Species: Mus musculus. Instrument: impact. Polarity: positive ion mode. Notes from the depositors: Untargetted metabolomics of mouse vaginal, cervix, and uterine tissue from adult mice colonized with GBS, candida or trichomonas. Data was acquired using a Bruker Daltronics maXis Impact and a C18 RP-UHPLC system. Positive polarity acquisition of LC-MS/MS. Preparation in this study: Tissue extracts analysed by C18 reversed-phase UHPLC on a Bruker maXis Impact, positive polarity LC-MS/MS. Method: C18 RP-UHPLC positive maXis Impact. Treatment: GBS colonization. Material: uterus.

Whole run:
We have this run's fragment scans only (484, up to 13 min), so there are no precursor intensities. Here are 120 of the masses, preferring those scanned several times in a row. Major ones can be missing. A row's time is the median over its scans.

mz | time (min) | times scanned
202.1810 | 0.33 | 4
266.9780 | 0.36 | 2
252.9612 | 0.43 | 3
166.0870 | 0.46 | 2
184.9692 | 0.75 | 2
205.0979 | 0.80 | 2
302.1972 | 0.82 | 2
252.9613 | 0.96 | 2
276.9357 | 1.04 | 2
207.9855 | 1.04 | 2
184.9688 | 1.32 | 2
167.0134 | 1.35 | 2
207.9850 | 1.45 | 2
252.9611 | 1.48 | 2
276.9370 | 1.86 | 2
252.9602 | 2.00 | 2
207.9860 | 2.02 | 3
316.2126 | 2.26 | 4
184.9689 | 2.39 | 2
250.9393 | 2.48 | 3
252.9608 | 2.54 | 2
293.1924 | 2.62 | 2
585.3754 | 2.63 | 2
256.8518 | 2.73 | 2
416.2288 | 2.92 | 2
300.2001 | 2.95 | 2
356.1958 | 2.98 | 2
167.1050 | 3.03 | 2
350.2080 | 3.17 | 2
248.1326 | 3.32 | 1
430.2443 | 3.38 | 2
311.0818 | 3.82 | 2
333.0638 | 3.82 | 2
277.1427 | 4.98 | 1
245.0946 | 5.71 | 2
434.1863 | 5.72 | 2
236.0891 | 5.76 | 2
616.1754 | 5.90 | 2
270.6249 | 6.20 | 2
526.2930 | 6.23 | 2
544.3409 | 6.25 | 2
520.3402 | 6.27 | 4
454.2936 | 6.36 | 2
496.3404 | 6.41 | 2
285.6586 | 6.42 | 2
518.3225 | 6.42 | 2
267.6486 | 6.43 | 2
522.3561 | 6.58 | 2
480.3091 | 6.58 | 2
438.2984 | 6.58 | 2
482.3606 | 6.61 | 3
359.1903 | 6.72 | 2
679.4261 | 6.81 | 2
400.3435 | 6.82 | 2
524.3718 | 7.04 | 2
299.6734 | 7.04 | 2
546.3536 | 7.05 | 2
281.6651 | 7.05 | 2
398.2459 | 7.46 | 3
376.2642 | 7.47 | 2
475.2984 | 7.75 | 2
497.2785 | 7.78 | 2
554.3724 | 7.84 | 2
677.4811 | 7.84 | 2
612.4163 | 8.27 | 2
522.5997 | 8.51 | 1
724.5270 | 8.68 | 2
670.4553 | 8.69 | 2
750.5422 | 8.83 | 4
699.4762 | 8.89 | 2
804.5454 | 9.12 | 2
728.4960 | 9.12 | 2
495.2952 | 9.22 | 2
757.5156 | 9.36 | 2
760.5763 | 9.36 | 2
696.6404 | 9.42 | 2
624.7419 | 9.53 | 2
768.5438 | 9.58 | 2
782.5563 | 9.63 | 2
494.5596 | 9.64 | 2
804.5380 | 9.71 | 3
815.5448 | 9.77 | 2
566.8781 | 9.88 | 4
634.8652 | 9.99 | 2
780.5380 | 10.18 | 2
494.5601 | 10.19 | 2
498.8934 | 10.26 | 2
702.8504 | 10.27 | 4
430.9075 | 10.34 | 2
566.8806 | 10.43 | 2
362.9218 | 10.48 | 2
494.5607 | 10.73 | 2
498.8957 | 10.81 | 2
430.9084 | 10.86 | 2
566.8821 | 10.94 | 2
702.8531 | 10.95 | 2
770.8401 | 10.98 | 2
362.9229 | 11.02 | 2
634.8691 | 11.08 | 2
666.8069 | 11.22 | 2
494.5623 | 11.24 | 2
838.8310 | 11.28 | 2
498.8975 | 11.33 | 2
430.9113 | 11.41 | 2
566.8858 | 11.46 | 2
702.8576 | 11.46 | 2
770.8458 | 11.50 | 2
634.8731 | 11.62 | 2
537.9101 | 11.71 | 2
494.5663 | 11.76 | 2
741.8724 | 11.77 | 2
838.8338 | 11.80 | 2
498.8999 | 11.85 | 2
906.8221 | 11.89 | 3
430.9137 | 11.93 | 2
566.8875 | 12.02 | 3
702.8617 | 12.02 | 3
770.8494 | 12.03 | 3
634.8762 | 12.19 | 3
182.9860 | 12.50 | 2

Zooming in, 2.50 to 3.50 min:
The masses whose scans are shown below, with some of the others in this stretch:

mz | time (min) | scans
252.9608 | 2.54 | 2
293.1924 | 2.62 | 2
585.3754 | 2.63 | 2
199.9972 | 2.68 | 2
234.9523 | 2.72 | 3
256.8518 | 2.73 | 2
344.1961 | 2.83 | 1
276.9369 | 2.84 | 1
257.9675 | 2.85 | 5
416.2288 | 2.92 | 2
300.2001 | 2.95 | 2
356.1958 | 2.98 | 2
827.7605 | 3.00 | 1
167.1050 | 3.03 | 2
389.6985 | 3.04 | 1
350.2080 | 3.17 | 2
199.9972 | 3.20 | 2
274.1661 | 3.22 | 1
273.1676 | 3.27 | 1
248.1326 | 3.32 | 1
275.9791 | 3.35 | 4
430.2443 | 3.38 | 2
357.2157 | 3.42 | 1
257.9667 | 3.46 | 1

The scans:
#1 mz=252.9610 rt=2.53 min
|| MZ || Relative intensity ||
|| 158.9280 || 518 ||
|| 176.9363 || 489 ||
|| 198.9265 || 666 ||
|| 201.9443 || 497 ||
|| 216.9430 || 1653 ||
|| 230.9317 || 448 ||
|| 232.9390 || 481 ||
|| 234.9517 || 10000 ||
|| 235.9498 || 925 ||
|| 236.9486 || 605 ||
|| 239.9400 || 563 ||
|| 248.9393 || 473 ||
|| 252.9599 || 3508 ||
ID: Likely inorganic or metal-containing ion. (p = 0.80)

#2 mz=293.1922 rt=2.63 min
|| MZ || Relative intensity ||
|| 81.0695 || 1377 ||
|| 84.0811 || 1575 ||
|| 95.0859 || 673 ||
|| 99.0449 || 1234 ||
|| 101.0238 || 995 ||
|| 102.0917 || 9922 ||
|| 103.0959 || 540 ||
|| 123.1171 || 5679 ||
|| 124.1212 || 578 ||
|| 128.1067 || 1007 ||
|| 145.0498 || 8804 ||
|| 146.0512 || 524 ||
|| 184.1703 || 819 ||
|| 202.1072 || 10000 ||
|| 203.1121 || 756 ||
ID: Fragments with one fitting formula: 123.1171 C9H15+, 95.0859 C7H11+, 84.0811 C5H10N+, 81.0695 C6H9+.

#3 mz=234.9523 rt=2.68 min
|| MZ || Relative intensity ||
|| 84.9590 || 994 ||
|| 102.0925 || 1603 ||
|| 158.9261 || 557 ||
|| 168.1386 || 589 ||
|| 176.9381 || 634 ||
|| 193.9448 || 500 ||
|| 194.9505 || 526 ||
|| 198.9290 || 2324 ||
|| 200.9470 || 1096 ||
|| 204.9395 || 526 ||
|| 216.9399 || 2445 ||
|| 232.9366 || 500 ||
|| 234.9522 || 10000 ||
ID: Likely inorganic or metal-containing ion. (p = 0.65)

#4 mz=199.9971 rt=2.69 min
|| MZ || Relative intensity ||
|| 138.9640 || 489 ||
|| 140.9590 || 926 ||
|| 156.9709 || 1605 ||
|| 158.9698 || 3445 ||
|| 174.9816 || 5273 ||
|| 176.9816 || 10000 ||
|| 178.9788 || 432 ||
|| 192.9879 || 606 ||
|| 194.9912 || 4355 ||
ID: Likely inorganic or metal-containing ion. (p = 0.80)

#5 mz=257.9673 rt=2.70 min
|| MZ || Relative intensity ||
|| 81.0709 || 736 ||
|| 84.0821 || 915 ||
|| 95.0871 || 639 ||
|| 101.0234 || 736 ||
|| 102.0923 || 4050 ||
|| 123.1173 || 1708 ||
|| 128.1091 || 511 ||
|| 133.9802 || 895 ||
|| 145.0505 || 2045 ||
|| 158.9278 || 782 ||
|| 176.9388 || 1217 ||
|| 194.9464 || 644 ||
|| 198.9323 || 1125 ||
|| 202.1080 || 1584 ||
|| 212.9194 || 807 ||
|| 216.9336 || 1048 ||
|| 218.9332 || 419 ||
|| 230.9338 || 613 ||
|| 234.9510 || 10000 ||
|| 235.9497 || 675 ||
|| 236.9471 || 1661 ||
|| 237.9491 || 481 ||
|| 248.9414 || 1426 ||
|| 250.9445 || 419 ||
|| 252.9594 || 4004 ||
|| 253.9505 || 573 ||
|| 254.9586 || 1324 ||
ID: Likely inorganic or metal-containing ion. (p = 0.80)

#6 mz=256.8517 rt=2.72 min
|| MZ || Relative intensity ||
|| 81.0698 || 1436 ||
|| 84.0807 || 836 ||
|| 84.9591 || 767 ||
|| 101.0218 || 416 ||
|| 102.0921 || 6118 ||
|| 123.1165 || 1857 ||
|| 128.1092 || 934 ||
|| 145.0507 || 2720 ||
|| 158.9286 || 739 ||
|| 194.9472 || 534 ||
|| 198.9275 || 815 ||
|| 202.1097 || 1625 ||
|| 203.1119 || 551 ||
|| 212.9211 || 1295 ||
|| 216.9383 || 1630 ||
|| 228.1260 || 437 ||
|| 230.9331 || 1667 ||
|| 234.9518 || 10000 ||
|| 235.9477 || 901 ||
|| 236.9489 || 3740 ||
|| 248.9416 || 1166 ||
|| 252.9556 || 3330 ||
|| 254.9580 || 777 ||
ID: No annotation.

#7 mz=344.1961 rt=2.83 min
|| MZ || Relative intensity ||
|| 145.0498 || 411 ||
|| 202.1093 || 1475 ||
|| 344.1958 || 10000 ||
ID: Best ion formula, uncertain: C17H27N3NaO3+. This ion alone may not settle the call.

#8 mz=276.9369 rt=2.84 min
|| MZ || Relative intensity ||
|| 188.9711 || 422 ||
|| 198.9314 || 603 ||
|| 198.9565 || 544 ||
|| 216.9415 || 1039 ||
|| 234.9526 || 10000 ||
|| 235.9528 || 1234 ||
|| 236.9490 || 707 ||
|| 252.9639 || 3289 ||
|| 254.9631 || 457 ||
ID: Likely inorganic or metal-containing ion. (p = 0.80)

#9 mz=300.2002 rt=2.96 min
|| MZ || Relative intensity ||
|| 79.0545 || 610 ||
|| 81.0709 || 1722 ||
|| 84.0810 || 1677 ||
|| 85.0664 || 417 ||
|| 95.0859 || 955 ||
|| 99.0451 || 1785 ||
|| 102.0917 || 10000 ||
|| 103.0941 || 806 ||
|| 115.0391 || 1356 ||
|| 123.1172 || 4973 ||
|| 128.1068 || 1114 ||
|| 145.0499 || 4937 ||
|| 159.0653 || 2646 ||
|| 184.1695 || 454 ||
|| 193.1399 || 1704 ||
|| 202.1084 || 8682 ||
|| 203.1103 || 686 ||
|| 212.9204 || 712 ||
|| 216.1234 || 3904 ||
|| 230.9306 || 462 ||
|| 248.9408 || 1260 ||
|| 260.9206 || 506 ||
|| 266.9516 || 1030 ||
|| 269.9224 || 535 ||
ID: Likely magnesium adduct ion: MgC12H31NO4Na+. (p = 0.56)

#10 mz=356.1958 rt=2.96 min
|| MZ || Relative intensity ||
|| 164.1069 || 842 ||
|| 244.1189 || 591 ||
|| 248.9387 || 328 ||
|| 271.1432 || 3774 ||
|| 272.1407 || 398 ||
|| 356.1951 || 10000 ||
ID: Likely formula C18H27N3O3 ([M+Na]+, ion C18H27N3NaO3+). This ion alone may not settle the call. (p = 0.77).
Peaks:
  356.1951 precursor
  271.1432 C14H20N2NaO2+ (loss of C4H7NO)
  244.1189 C12H17N2NaO2+•
  164.1069 C10H14NO+

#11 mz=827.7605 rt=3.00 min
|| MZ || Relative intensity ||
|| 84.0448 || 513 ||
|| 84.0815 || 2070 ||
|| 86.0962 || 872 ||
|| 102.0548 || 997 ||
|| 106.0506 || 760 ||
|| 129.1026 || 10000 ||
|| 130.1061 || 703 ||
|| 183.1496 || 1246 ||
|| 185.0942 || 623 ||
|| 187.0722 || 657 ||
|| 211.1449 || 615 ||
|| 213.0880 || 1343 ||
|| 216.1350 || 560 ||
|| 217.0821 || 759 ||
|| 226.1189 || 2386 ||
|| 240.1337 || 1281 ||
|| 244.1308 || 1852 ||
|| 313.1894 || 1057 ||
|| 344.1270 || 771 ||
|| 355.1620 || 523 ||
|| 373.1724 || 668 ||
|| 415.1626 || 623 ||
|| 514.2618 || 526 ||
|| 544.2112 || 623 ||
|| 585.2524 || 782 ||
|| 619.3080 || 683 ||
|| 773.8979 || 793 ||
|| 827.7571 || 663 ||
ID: Fragments with one fitting formula: 129.1026 C6H13N2O+, 106.0506 C3H8NO3+, 102.0548 C4H8NO2+, 86.0962 C5H12N+, 84.0815 C5H10N+, 84.0448 C4H6NO+.

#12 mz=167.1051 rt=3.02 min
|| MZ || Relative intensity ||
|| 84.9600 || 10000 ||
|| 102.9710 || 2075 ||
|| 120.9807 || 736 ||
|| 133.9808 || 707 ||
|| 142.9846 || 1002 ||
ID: Likely inorganic or metal-containing ion. (p = 0.80)

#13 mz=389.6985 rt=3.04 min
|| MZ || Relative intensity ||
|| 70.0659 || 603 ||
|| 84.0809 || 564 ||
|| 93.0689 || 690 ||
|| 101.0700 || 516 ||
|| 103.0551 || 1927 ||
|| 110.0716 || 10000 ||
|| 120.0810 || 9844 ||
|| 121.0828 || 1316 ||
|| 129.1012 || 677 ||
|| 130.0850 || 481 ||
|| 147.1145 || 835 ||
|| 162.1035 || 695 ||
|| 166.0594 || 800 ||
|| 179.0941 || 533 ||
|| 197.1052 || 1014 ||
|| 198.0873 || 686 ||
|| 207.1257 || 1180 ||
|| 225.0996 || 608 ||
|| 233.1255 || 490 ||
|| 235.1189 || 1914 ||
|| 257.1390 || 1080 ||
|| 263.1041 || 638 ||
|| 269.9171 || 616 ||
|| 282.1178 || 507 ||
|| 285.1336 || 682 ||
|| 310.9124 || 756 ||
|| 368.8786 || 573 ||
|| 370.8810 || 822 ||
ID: Fragments with one fitting formula: 120.0810 C8H10N+, 110.0716 C5H8N3+, 103.0551 C8H7+, 84.0809 C5H10N+, 70.0659 C4H8N+.

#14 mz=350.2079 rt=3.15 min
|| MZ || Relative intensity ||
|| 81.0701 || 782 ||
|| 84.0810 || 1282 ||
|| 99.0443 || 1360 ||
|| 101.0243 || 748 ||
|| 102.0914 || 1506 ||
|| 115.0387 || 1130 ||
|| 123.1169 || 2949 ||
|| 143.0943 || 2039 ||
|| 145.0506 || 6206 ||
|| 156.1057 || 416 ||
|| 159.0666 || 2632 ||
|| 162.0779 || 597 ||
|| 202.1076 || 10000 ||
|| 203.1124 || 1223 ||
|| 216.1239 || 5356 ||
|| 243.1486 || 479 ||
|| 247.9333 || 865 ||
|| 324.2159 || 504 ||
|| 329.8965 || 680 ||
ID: Likely formula C18H27N3O4 ([M+H]+, ion C18H28N3O4+). This scan alone may not settle the call. (p = 0.75).
Ranked candidates for C18H27N3O4 [M+H]+:
  Leu-Ala-Phe, CC(C)CC(N)C(=O)NC(C)C(=O)NC(Cc1ccccc1)C(=O)O (0.06)
  Phe-Ala-Ile, CCC(C)C(NC(=O)C(C)NC(=O)C(N)Cc1ccccc1)C(=O)O (0.06)
  Phe-Ile-Ala, CCC(C)C(NC(=O)C(N)Cc1ccccc1)C(=O)NC(C)C(=O)O (0.04)
  Ala-Phe-Leu, CC(C)CC(NC(=O)C(Cc1ccccc1)NC(=O)C(C)N)C(=O)O (0.04)
  Phe-Leu-Ala, CC(C)CC(NC(=O)C(N)Cc1ccccc1)C(=O)NC(C)C(=O)O (0.04)
  something else (0.76)
Peaks:
  216.1239 C10H18NO4+
  202.1076 C9H16NO4+
  159.0666 C7H11O4+
  145.0506 C6H9O4+
  123.1169 C9H15+
  115.0387 C5H7O3+
  102.0914 C5H12NO+
  101.0243 C4H5O3+
  99.0443 C5H7O2+
  84.0810 C5H10N+
  81.0701 C6H9+

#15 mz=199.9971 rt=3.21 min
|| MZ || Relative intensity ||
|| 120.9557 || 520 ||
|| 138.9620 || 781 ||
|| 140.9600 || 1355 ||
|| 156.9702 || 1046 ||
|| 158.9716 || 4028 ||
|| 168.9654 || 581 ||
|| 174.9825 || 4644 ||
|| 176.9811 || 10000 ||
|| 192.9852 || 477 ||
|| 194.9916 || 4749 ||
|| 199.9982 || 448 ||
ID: Likely inorganic or metal-containing ion. (p = 0.80)

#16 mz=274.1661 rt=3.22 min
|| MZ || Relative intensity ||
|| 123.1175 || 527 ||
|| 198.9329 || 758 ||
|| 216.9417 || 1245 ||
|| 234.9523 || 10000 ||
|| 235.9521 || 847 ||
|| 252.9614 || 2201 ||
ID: Likely inorganic or metal-containing ion. (p = 0.80)

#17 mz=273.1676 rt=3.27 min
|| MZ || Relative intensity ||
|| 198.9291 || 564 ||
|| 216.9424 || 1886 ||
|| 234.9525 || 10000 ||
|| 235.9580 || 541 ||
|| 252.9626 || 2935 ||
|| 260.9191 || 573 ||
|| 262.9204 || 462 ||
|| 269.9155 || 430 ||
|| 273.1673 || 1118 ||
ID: Likely inorganic or metal-containing ion. (p = 0.80)

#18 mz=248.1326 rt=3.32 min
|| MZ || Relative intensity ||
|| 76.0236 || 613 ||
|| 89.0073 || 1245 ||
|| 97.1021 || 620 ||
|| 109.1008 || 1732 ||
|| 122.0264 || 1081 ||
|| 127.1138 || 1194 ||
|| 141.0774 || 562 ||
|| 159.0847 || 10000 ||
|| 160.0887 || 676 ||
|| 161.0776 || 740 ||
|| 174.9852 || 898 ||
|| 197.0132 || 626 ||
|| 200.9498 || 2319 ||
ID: Best ion formula, uncertain: C11H22NO3S+. This scan alone may not settle the call. (p = 0.80).
Peaks:
  159.0847 C8H15OS+ (loss of C3H7NO2)
  109.1008 C8H13+
  97.1021 C7H13+

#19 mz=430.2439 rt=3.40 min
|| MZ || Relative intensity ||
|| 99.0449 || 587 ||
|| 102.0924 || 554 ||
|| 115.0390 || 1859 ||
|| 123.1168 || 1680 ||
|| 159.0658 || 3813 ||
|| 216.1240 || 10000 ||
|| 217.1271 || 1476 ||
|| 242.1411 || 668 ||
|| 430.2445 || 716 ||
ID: [M+H]+ of C21H35NO8, probably COC(=O)CCC(=O)OCCN1C(C)(C)CC(OC(=O)CCC(=O)OC)CC1(C)C. (p = 0.78).
Ranked candidates for C21H35NO8 [M+H]+:
  COC(=O)CCC(=O)OCCN1C(C)(C)CC(OC(=O)CCC(=O)OC)CC1(C)C (0.78)
  something else (0.22)
Peaks:
  430.2445 precursor
  216.1240 C10H18NO4+
  159.0658 C7H11O4+ (*CCOC(=O)CCC(=O)OC)
  123.1168 C9H15+
  115.0390 C5H7O3+ (*C(=O)CCC(=O)OC)
  102.0924 C5H12NO+
  99.0449 C5H7O2+

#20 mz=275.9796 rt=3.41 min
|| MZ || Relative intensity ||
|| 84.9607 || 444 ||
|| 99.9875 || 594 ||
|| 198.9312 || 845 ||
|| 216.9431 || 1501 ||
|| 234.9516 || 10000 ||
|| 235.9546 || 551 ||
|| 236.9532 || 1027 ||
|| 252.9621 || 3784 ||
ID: Likely inorganic or metal-containing ion. (p = 0.80)

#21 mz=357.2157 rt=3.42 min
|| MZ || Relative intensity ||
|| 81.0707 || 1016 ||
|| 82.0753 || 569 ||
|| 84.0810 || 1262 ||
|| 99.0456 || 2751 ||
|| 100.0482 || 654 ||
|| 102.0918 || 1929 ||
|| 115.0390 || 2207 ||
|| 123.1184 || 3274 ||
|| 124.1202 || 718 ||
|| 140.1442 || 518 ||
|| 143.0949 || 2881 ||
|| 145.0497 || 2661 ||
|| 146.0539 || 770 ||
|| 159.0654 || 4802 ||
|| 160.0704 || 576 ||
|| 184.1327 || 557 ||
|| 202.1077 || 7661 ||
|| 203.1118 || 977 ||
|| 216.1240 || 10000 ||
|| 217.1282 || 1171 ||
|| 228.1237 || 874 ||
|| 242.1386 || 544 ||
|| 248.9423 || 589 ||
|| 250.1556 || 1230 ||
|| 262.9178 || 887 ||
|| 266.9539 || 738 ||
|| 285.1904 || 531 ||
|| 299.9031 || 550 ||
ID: Likely magnesium adduct ion: MgC17H34N2O2Cl+. (p = 0.51)

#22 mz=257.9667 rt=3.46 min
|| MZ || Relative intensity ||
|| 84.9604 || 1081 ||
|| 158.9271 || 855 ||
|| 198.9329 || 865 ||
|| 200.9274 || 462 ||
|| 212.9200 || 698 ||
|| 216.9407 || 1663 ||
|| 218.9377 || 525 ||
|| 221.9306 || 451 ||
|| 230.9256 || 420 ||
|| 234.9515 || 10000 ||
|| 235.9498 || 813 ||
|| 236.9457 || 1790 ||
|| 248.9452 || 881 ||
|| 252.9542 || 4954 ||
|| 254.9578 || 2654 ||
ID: Likely inorganic or metal-containing ion. (p = 0.80)

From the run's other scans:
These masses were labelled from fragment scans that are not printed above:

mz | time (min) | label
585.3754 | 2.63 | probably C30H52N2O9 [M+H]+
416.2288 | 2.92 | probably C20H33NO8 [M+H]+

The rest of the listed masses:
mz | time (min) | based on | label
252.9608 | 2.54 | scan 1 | probably an inorganic or metal-containing ion
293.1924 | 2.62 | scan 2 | unknown
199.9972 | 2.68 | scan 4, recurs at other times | probably an inorganic or metal-containing ion (perhaps background, or a peak's tail)
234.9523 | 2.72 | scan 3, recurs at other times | probably an inorganic or metal-containing ion (perhaps background, or a peak's tail)
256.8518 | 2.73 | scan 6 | unknown
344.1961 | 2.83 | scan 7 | tentatively C17H27N3NaO3+
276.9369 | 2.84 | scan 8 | probably an inorganic or metal-containing ion
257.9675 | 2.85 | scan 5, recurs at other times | probably an inorganic or metal-containing ion (perhaps background, or a peak's tail)
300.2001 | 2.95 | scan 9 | probably a magnesium adduct ion
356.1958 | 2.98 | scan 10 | probably C18H27N3O3 [M+Na]+
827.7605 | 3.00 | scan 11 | unknown
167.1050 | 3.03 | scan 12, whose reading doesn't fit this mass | unknown
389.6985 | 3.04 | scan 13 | unknown
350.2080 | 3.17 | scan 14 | probably C18H27N3O4 [M+H]+
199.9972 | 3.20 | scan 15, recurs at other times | probably an inorganic or metal-containing ion (perhaps background, or a peak's tail)
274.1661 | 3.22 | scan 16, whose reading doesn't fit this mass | unknown
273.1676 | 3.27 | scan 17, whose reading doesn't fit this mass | unknown
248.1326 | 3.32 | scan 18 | tentatively C11H22NO3S+
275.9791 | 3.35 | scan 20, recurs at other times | probably an inorganic or metal-containing ion (perhaps background, or a peak's tail)
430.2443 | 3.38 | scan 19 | likely COC(=O)CCC(=O)OCCN1C(C)(C)CC(OC(=O)CCC(=O)OC)CC1(C)C, C21H35NO8 [M+H]+, usually a lab contaminant
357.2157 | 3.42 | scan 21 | probably a magnesium adduct ion
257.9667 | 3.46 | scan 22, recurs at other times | probably an inorganic or metal-containing ion (perhaps background, or a peak's tail)